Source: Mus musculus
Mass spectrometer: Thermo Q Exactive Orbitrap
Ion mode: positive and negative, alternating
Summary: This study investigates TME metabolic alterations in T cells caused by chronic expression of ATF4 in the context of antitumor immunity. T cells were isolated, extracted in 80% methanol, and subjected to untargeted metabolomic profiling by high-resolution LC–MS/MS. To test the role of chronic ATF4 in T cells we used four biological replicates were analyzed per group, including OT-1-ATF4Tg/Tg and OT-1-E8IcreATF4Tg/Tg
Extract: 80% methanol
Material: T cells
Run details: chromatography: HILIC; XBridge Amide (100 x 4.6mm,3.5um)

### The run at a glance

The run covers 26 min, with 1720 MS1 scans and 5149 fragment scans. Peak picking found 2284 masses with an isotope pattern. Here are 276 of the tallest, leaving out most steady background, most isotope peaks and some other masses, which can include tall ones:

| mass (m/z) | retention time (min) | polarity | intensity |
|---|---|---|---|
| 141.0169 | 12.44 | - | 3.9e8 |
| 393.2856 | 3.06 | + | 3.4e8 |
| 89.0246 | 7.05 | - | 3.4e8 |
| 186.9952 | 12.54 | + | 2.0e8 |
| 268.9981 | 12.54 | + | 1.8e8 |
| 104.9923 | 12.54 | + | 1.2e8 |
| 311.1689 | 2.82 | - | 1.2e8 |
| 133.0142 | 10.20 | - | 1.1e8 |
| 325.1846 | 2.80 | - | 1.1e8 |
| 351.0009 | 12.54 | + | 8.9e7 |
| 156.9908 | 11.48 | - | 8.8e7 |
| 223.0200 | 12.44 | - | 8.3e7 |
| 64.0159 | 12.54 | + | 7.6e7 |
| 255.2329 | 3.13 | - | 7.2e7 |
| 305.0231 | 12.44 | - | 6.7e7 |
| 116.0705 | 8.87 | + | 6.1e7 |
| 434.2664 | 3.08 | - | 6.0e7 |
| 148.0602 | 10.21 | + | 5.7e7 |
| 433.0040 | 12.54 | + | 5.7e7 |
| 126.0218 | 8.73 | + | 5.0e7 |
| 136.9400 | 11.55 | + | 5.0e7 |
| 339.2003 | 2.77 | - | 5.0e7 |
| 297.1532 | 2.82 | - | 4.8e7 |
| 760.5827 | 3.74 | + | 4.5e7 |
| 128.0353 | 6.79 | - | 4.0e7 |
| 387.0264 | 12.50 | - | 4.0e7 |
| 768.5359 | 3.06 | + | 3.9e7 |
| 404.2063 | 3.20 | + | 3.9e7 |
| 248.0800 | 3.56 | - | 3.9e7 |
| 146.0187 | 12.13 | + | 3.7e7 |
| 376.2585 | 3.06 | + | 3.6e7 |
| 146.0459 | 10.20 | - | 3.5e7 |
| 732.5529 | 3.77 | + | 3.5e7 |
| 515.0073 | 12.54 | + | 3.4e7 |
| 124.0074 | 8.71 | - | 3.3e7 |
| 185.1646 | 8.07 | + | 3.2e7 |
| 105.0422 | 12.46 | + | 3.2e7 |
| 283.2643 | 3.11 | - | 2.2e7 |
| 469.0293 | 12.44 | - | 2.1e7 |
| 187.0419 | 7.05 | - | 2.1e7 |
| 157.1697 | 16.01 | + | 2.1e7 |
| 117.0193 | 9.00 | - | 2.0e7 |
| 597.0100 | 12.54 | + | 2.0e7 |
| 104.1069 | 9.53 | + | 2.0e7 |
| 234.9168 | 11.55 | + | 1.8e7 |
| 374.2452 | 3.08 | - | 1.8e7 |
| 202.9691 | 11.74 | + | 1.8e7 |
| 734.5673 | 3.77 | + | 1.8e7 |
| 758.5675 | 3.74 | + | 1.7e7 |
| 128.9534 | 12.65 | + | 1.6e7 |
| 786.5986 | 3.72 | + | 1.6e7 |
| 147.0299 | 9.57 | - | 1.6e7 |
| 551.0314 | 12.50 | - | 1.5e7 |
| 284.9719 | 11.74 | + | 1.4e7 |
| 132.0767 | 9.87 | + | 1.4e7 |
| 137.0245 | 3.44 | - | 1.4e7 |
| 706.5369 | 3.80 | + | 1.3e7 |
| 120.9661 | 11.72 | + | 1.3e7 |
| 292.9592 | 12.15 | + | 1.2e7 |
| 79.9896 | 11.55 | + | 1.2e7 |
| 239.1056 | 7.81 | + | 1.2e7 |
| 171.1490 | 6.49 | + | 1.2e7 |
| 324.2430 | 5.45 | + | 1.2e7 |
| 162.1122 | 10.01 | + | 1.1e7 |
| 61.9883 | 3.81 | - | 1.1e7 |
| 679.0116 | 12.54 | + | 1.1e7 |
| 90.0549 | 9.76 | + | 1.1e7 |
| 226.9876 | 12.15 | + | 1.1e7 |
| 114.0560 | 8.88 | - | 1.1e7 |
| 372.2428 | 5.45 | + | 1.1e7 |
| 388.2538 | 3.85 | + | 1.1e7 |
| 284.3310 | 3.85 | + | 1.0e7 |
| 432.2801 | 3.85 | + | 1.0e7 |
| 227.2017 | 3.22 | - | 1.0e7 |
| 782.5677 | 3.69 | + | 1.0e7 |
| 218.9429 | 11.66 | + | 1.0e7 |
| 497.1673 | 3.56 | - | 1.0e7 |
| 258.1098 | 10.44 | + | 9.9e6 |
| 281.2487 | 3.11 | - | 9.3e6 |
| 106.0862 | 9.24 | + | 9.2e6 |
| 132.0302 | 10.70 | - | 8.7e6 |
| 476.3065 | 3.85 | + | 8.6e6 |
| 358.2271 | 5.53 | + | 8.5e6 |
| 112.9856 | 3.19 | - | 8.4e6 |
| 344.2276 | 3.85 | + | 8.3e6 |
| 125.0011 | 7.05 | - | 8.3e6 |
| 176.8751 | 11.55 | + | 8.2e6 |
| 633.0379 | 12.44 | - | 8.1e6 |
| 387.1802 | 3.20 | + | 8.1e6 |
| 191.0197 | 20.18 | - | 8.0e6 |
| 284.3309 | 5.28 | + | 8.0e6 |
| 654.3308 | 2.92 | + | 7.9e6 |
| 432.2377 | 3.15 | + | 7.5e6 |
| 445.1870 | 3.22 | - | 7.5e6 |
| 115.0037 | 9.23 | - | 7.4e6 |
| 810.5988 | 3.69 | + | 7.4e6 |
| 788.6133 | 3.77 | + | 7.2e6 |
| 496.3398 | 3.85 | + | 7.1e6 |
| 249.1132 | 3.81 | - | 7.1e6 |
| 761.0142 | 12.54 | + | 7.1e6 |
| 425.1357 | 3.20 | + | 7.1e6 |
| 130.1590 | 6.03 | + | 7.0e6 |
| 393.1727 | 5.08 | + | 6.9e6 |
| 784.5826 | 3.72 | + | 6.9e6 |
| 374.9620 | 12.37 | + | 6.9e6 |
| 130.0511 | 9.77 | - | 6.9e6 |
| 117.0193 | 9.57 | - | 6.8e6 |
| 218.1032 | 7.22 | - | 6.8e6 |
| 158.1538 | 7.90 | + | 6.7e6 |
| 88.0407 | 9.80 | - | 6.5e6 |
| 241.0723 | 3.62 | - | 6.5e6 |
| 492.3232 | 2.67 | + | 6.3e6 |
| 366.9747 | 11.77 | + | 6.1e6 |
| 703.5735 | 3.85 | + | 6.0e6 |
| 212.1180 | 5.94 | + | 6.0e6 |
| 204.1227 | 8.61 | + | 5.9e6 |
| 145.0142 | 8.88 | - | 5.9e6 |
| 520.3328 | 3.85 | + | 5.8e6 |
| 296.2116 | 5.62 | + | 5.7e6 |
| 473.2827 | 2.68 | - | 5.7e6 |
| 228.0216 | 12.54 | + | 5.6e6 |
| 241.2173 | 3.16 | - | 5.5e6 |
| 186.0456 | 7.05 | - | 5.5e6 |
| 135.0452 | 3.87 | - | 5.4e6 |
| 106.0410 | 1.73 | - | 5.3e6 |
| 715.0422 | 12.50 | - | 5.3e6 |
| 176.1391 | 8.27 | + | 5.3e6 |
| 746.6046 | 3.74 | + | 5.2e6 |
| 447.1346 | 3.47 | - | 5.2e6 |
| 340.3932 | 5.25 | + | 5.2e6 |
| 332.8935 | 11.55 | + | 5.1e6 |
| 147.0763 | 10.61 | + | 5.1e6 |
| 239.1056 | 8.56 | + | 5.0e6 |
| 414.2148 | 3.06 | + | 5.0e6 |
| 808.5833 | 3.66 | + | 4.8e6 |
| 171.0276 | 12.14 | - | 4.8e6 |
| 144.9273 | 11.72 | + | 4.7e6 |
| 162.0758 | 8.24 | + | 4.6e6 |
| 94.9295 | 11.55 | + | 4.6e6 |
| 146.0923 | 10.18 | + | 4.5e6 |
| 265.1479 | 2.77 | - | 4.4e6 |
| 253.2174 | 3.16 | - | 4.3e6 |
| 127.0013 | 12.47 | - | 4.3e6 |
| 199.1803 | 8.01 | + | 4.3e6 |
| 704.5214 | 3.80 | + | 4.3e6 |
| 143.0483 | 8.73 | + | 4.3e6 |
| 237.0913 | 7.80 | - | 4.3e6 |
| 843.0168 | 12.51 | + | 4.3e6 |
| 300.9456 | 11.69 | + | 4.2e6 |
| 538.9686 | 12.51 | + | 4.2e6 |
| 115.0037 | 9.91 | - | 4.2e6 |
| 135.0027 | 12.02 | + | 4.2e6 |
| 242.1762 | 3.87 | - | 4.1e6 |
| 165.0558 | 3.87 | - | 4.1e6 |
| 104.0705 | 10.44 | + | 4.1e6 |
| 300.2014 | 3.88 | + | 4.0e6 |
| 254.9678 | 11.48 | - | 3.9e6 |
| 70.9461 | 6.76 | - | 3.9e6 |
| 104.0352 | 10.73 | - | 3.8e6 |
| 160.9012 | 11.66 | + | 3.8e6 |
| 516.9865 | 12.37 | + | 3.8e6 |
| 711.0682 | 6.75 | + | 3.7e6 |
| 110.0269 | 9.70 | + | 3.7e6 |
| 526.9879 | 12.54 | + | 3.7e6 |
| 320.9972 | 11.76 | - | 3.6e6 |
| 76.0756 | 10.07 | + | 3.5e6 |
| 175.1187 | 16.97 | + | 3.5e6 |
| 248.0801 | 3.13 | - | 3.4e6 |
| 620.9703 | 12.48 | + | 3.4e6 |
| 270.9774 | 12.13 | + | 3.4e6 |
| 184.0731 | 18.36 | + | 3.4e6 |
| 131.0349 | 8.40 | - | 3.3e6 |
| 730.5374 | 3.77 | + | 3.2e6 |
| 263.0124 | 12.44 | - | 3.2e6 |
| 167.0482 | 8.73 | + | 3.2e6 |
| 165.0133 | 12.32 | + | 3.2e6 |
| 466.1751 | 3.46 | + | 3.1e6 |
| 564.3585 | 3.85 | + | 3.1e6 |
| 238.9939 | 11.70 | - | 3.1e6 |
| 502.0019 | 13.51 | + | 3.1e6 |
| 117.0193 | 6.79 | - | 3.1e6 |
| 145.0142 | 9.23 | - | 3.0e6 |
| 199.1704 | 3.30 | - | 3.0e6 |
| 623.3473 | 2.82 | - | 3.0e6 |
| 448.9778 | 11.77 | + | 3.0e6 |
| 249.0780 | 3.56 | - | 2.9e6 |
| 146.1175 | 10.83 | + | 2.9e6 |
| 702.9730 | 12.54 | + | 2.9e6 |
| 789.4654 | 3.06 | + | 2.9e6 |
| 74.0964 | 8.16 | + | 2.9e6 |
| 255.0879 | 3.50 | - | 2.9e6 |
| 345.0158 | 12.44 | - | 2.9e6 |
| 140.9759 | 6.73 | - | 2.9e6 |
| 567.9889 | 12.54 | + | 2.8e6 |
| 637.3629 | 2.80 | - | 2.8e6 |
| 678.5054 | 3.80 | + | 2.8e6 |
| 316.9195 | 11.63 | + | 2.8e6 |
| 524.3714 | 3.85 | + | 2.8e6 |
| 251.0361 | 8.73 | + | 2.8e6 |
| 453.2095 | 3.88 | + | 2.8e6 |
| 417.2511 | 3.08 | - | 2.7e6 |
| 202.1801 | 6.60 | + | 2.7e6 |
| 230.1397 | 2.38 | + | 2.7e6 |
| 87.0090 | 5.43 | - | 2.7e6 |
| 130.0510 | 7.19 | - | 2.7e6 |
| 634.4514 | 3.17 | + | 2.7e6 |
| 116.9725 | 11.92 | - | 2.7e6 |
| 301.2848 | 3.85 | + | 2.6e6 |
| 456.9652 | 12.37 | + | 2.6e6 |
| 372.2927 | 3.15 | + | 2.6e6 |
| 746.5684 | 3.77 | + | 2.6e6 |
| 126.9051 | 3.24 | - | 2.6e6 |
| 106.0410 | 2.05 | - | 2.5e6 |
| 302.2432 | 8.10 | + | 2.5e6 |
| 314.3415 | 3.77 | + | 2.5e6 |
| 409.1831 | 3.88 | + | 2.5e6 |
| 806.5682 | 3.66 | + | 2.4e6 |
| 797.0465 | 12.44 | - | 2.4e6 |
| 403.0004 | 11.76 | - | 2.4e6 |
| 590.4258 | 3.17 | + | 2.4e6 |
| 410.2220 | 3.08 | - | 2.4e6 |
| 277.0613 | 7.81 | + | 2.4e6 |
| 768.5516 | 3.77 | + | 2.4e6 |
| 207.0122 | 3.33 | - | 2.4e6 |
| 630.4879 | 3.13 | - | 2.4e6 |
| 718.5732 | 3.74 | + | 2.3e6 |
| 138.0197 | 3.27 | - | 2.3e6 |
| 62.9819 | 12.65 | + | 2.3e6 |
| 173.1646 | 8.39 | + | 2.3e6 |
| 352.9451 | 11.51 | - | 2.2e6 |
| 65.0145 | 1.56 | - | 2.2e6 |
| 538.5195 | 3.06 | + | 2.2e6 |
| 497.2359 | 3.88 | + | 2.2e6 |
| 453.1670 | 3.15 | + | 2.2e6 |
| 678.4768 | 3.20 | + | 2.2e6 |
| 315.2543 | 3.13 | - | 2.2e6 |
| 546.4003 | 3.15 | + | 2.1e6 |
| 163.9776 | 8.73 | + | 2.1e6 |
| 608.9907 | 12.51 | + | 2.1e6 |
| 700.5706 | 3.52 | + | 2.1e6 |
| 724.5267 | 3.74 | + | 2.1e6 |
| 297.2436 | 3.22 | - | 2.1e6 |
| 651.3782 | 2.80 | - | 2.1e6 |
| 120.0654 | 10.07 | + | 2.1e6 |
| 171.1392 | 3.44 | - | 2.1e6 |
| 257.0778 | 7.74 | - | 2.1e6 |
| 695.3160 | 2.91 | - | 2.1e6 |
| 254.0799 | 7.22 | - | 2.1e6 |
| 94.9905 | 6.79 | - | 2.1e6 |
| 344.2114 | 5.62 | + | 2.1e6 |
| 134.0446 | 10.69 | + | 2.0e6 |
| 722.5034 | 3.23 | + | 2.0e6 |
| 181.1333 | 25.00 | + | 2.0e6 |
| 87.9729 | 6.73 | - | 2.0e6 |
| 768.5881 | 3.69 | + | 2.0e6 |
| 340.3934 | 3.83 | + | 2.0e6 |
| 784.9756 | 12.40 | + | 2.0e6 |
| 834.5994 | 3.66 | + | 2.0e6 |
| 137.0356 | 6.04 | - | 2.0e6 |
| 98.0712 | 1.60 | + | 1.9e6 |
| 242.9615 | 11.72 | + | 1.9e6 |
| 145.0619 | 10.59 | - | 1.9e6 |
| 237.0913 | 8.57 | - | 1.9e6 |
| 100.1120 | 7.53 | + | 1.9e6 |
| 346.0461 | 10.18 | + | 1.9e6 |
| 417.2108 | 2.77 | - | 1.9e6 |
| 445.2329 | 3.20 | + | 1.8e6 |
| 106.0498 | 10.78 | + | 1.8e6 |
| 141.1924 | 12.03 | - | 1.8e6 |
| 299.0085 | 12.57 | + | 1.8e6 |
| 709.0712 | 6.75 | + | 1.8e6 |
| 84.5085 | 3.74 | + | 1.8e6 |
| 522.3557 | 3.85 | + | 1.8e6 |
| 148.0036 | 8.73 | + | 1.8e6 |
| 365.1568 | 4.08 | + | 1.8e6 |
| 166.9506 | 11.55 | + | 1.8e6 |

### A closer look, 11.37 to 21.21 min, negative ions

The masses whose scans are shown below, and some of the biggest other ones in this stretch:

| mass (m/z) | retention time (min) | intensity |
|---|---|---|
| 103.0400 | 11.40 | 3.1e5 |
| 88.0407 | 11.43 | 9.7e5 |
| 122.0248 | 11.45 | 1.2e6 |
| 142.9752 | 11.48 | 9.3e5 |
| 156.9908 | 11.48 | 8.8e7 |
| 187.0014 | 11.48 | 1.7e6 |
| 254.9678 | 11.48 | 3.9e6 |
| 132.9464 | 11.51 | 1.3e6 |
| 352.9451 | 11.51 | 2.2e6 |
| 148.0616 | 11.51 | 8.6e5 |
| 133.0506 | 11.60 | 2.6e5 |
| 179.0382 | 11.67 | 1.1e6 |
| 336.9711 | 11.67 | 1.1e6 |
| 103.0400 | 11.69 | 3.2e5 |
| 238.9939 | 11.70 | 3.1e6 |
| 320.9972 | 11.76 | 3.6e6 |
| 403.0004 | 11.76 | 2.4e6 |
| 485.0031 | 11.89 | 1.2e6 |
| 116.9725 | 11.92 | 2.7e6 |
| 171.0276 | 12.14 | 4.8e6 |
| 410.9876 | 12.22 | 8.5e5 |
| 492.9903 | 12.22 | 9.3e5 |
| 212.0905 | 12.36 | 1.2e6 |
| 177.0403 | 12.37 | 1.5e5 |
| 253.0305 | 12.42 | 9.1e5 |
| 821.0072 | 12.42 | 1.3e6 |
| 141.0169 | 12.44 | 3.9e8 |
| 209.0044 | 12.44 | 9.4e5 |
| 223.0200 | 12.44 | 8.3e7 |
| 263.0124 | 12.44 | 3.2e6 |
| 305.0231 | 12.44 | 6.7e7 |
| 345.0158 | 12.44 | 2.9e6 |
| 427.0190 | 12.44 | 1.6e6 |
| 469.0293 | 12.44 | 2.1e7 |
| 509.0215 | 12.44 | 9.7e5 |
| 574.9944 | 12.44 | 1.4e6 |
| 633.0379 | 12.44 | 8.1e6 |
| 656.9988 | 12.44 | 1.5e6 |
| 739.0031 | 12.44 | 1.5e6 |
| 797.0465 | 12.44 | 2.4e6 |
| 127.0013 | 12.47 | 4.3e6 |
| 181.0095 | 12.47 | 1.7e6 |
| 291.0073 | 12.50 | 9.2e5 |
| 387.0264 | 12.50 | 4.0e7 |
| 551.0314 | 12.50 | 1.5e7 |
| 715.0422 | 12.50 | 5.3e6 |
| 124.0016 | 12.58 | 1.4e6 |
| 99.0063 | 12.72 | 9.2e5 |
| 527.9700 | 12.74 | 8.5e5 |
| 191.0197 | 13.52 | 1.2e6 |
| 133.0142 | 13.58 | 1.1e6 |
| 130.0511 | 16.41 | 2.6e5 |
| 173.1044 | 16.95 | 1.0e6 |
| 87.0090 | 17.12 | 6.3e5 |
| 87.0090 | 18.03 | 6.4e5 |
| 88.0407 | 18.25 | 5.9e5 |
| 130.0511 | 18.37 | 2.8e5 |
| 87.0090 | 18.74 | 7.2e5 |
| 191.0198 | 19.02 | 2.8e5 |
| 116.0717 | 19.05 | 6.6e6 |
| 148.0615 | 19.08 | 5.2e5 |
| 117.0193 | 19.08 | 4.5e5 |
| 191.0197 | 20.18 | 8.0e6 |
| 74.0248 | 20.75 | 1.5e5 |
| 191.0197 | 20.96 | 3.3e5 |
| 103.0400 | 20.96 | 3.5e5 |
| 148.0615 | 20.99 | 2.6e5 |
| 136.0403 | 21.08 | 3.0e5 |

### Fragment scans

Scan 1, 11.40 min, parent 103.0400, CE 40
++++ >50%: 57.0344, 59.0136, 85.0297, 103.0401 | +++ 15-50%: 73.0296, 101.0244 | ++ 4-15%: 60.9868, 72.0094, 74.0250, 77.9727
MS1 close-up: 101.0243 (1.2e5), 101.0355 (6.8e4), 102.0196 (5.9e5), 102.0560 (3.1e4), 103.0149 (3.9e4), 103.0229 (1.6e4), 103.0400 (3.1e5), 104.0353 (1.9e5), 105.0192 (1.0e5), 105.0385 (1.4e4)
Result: The ion is C4H7O3-.
Peak formulas, by exact mass: 57.0344 = C3H5O-; 59.0136 = C2H3O2-; 73.0296 = C3H5O2-; 85.0297 = C4H5O2-; 103.0401 = C4H7O3- (precursor)

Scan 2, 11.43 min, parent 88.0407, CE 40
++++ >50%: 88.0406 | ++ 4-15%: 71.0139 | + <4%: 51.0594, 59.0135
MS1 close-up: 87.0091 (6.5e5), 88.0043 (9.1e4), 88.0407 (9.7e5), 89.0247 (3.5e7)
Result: [M-H]- of C3H7NO2; a weak lead is beta-Alanine, NCCC(=O)O or something close to it.
Peak formulas, by exact mass: 59.0135 = C2H3O2-; 71.0139 = C3H3O2-; 88.0406 = C3H6NO2- (precursor)

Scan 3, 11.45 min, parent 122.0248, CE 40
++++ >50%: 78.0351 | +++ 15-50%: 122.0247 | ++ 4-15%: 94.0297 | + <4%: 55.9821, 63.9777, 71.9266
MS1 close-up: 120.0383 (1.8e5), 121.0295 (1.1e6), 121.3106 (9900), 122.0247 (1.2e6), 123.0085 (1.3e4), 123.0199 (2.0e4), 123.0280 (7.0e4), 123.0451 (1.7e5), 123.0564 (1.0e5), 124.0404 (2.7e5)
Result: Likely formula C6H5NO2 ([M-H]-, ion C6H4NO2-).
Peak formulas, by exact mass: 78.0351 = C5H4N-; 94.0297 = C5H4NO-; 122.0247 = C6H4NO2- (precursor)

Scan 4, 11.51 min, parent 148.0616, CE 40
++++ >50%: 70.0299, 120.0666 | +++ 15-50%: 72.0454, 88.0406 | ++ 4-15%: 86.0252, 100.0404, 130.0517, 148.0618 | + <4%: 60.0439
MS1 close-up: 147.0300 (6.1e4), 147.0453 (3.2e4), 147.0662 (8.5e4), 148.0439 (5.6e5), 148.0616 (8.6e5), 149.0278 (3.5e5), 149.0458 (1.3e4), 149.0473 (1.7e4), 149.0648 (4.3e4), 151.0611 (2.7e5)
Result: The ion is C5H10NO4-.
Peak formulas, by exact mass: 70.0299 = C3H4NO-; 72.0454 = C3H6NO-; 86.0252 = C3H4NO2-; 88.0406 = C3H6NO2-; 100.0404 = C4H6NO2-; 120.0666 = C4H10NO3-; 130.0517 = C5H8NO3-; 148.0618 = C5H10NO4- (precursor)

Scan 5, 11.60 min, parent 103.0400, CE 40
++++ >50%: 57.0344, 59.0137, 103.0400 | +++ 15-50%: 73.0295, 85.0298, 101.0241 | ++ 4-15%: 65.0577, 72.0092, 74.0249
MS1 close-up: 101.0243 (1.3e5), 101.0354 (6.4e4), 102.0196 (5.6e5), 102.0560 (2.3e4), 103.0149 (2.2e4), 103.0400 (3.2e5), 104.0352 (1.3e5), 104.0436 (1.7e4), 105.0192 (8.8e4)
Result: The ion is C4H7O3-.
Peak formulas, by exact mass: 57.0344 = C3H5O-; 59.0137 = C2H3O2-; 73.0295 = C3H5O2-; 85.0298 = C4H5O2-; 103.0400 = C4H7O3- (precursor)

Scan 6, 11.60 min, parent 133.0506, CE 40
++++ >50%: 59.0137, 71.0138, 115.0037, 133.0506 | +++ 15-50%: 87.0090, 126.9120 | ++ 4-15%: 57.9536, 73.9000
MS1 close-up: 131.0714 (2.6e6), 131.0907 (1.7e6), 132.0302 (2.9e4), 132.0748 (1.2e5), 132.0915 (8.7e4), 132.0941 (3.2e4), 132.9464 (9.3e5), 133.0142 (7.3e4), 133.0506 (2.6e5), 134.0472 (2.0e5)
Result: The ion is C5H9O4-.
Peak formulas, by exact mass: 59.0137 = C2H3O2-; 71.0138 = C3H3O2-; 87.0090 = C3H3O3-; 133.0506 = C5H9O4- (precursor)

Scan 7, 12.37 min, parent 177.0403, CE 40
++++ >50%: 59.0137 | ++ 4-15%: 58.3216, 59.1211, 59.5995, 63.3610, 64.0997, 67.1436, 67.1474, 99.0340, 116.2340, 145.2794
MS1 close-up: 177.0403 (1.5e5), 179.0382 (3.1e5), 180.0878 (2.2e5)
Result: Ion formula probably C6H9O6-. Another ion of the same compound would help confirm this. Much of the strong signal is not assigned to this ion.

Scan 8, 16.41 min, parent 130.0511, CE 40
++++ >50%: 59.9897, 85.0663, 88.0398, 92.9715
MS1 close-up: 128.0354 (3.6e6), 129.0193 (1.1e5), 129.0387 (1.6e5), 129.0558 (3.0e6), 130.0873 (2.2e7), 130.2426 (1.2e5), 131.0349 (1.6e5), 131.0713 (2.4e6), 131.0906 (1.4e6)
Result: Ion formula probably C5H8NO3-. The spectrum may be mixed.

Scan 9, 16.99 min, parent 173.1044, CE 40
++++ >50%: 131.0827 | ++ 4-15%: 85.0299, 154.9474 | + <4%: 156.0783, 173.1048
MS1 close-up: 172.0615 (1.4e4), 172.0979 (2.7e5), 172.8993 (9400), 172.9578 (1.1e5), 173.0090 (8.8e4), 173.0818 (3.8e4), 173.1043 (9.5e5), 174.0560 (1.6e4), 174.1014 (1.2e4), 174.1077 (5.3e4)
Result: [M-H]- of C6H14N4O2; best candidate, uncertain: Arginine, NC(N)=NCCCC(N)C(=O)O. Likely class: Carboxylic acids and derivatives.
Possible structures for C6H14N4O2 [M-H]- (probability): Arginine, NC(N)=NCCCC(N)C(=O)O: 0.66; something else: 0.34
Peak formulas, by exact mass: 85.0299 = C4H5O2-; 131.0827 = C5H11N2O2-; 173.1048 = C6H13N4O2- (precursor)

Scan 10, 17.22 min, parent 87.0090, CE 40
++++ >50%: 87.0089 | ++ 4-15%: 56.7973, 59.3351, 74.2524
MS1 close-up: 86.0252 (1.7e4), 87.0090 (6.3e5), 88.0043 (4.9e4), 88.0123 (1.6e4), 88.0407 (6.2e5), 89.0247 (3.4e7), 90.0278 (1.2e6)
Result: The ion is C3H3O3-. This scan alone may not settle the call.

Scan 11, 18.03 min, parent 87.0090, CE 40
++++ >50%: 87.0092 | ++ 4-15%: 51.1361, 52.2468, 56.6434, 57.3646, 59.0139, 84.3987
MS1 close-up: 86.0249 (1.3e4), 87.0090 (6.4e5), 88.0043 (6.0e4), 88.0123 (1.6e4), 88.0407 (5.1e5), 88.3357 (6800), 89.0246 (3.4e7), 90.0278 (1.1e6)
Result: Ion formula probably C3H3O3-. Another ion of the same compound would help confirm this.

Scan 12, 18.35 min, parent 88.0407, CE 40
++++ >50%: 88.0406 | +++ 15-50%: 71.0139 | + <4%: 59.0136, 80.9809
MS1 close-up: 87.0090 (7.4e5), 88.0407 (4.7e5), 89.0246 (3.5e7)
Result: Ion formula probably C3H6NO2-.
Possible structures for C3H7NO2 [M-H]- (probability): Alanine, CC(N)C(=O)O: 0.07; 3-amino-2-hydroxypropanal, NCC(O)C=O (in silico): 0.03; beta-Alanine, NCCC(=O)O: 0.03; something else: 0.87
Peak formulas, by exact mass: 59.0136 = C2H3O2-; 71.0139 = C3H3O2-; 88.0406 = C3H6NO2- (precursor)

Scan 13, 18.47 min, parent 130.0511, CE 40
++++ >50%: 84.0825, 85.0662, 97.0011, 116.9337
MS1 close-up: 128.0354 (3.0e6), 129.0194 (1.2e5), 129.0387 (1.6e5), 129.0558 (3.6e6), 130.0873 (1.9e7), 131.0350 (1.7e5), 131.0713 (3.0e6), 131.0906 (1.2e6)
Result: Ion formula probably C5H8NO3-. The spectrum may be mixed.

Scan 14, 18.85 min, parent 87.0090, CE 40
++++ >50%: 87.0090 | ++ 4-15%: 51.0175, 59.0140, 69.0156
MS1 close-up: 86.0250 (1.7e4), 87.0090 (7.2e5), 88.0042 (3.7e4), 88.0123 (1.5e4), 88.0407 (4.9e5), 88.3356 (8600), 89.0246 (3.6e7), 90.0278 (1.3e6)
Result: Ion formula probably C3H3O3-.

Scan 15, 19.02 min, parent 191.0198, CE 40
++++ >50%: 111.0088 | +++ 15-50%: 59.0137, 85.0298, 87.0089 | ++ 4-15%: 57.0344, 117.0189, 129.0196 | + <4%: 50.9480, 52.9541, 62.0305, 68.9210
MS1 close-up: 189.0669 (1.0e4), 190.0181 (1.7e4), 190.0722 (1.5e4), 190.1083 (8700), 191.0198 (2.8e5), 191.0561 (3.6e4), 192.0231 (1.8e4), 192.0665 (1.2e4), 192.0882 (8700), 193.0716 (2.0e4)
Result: Neutral formula C6H8O7 ([M-H]-); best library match Citric acid, SMILES O=C(O)CC(O)(CC(=O)O)C(=O)O. Class: Organic acids and derivatives / Carboxylic acids and derivatives.
Peak formulas, by exact mass: 57.0344 = C3H5O-; 59.0137 = C2H3O2- acetate or sugar cross-ring ion; 85.0298 = C4H5O2-; 87.0089 = C3H3O3-; 111.0088 = C5H3O3-; 129.0196 = C5H5O4-

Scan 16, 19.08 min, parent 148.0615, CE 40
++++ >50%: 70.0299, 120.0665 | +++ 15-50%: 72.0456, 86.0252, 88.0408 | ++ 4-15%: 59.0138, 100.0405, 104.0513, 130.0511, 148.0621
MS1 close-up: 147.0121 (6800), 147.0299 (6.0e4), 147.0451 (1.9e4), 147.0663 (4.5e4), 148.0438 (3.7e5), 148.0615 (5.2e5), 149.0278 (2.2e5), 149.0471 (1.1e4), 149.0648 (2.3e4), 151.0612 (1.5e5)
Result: The ion is C5H10NO4-.
Peak formulas, by exact mass: 59.0138 = C2H3O2-; 70.0299 = C3H4NO-; 72.0456 = C3H6NO-; 86.0252 = C3H4NO2-; 88.0408 = C3H6NO2-; 100.0405 = C4H6NO2-; 120.0665 = C4H10NO3-; 130.0511 = C5H8NO3-; 148.0621 = C5H10NO4- (precursor)

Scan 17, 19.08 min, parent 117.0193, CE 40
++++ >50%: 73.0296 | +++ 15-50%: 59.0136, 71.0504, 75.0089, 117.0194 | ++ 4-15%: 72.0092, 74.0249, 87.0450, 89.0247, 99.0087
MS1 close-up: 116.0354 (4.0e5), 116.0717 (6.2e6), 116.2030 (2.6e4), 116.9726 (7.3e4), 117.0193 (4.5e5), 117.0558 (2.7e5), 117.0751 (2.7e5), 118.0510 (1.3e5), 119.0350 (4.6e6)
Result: [M-H]- of C4H6O4; best candidate, uncertain: Succinic acid, O=C(O)CCC(=O)O. The spectrum may be mixed.
Possible structures for C4H6O4 [M-H]- (probability): Succinic acid, O=C(O)CCC(=O)O: 0.56; something else: 0.44
Peak formulas, by exact mass: 59.0136 = C2H3O2-; 73.0296 = C3H5O2-; 75.0089 = C2H3O3-; 89.0247 = C3H5O3-; 99.0087 = C4H3O3-; 117.0194 = C4H5O4- (precursor)

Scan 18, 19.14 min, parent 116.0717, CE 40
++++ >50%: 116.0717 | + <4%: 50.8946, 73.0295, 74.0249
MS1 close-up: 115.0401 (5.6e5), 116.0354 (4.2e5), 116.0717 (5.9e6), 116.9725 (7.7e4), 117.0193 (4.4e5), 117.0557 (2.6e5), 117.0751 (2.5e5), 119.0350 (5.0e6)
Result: The ion is C5H10NO2-.
Peak formulas, by exact mass: 73.0295 = C3H5O2-; 74.0249 = C2H4NO2-; 116.0717 = C5H10NO2- (precursor)

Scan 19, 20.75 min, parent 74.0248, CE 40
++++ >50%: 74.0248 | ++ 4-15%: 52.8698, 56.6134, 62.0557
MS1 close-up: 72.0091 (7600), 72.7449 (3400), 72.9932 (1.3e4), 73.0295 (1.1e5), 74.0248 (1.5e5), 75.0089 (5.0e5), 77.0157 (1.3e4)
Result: The ion is C2H4NO2-. Possibly formed in the source.

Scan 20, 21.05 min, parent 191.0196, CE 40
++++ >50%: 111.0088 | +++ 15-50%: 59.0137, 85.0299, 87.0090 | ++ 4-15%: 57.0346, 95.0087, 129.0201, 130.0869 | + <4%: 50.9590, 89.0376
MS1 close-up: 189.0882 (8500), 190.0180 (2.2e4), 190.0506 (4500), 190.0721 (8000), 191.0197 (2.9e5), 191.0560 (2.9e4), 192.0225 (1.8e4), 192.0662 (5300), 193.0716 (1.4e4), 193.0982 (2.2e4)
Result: [M-H]- of Citric acid (C6H8O7); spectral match. O=C(O)CC(O)(CC(=O)O)C(=O)O. Compound class: Organic acids and derivatives / Carboxylic acids and derivatives.
Peak formulas, by exact mass: 57.0346 = C3H5O-; 59.0137 = C2H3O2- acetate or sugar cross-ring ion; 85.0299 = C4H5O2-; 87.0090 = C3H3O3-; 111.0088 = C5H3O3-; 129.0201 = C5H5O4-

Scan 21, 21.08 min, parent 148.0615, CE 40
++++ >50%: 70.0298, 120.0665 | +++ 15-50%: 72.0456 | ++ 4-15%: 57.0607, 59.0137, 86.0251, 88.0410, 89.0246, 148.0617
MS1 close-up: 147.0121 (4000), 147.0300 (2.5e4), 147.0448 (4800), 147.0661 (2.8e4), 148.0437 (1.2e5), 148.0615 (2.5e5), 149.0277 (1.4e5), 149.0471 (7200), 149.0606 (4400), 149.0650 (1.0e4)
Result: The ion is C5H10NO4-.
Peak formulas, by exact mass: 59.0137 = C2H3O2-; 70.0298 = C3H4NO-; 72.0456 = C3H6NO-; 86.0251 = C3H4NO2-; 88.0410 = C3H6NO2-; 89.0246 = C3H5O3-; 120.0665 = C4H10NO3-; 148.0617 = C5H10NO4- (precursor)

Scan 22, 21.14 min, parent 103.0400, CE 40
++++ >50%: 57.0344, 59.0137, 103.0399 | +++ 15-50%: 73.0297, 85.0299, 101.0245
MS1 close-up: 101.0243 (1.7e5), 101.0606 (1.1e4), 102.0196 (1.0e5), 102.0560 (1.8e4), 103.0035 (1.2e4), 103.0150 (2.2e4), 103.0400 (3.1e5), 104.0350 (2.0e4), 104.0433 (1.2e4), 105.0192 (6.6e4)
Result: The ion is C4H7O3-.
Peak formulas, by exact mass: 57.0344 = C3H5O-; 59.0137 = C2H3O2-; 73.0297 = C3H5O2-; 85.0299 = C4H5O2-; 103.0399 = C4H7O3- (precursor)

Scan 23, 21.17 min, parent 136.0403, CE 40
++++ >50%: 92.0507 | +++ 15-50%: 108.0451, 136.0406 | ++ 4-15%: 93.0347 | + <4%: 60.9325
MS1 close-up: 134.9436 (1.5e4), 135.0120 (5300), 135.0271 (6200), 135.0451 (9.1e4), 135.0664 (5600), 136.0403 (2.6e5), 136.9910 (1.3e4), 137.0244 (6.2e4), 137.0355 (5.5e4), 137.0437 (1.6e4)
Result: Likely formula C7H7NO2 ([M-H]-, ion C7H6NO2-).
Possible structures for C7H7NO2 [M-H]- (probability): 2-Aminobenzoic acid, Nc1ccccc1C(=O)O: 0.05; N-hydroxy-N-phenylformamide, O=CN(O)c1ccccc1: 0.03; 4-aminobenzoic acid, Nc1ccc(C(=O)O)cc1: 0.03; something else: 0.89
Peak formulas, by exact mass: 92.0507 = C6H6N-; 93.0347 = C6H5O-; 108.0451 = C6H6NO-; 136.0406 = C7H6NO2- (precursor)

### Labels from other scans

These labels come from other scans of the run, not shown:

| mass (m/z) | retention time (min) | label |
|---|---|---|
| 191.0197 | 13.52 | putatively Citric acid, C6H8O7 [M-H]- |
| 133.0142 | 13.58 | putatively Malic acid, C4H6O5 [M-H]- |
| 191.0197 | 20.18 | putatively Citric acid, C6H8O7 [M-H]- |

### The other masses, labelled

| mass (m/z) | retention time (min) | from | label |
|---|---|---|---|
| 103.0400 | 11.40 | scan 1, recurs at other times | C4H7O3- (perhaps background, or a peak's tail) |
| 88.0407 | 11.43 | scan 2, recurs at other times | tentatively beta-Alanine or an isomer, C3H7NO2 [M-H]- (perhaps background, or a peak's tail) |
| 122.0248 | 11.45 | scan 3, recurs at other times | probably C6H5NO2 [M-H]- (perhaps background, or a peak's tail) |
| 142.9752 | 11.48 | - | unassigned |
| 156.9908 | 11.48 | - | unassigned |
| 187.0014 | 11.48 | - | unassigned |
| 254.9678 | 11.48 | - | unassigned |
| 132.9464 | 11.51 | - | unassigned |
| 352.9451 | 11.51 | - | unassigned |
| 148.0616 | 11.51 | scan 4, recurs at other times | C5H10NO4- (perhaps background, or a peak's tail) |
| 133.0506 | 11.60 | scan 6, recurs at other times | C5H9O4- (perhaps background, or a peak's tail) |
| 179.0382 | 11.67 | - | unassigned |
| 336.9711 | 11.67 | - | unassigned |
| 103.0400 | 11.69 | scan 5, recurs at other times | C4H7O3- (perhaps background, or a peak's tail) |
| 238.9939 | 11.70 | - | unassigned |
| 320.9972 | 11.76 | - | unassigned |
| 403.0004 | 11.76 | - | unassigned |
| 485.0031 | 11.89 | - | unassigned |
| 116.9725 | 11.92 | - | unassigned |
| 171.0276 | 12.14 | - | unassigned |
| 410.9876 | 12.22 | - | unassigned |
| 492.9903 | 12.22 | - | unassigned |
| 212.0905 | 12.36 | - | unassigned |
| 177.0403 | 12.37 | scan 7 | tentatively C6H9O6- (the spectrum may be mixed) |
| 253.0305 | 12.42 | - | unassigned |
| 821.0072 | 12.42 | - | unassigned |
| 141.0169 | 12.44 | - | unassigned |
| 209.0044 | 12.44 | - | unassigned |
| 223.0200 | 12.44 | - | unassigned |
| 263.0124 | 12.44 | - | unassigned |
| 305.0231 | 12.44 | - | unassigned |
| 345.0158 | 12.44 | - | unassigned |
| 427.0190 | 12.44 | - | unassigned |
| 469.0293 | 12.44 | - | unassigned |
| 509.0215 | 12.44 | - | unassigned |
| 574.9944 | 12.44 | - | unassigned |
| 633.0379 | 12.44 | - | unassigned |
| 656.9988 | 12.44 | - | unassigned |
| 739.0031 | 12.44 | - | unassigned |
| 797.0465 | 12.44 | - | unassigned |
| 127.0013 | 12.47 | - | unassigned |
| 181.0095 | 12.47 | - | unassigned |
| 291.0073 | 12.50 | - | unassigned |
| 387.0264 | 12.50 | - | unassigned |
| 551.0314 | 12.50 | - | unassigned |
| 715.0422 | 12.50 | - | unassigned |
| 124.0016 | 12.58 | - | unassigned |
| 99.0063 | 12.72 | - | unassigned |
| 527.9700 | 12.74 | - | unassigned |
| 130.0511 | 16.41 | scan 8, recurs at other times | tentatively C5H8NO3- (the spectrum may be mixed) (perhaps background, or a peak's tail) |
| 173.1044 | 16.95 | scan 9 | tentatively Arginine, C6H14N4O2 [M-H]- |
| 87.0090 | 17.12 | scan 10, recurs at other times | probably C3H3O3- (perhaps background, or a peak's tail) |
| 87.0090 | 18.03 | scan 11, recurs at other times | tentatively C3H3O3- (perhaps background, or a peak's tail) |
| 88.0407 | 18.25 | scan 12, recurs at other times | tentatively C3H6NO2- (perhaps background, or a peak's tail) |
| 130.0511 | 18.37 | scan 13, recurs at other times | tentatively C5H8NO3- (the spectrum may be mixed) (perhaps background, or a peak's tail) |
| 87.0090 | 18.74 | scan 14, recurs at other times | tentatively C3H3O3- (perhaps background, or a peak's tail) |
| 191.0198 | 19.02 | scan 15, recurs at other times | putatively Citric acid, C6H8O7 [M-H]- (perhaps background, or a peak's tail) |
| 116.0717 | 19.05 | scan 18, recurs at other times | C5H10NO2- (perhaps background, or a peak's tail) |
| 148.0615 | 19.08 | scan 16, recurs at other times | C5H10NO4- (perhaps background, or a peak's tail) |
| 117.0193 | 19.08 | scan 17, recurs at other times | tentatively Succinic acid, C4H6O4 [M-H]- (the spectrum may be mixed) (perhaps background, or a peak's tail) |
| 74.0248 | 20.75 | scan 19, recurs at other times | probably C2H4NO2- (perhaps background, or a peak's tail) |
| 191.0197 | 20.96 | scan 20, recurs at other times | putatively Citric acid, C6H8O7 [M-H]- (perhaps background, or a peak's tail) |
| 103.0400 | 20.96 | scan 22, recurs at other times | C4H7O3- (perhaps background, or a peak's tail) |
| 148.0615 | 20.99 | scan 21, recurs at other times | C5H10NO4- (perhaps background, or a peak's tail) |
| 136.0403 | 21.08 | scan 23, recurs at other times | probably C7H7NO2 [M-H]- (perhaps background, or a peak's tail) |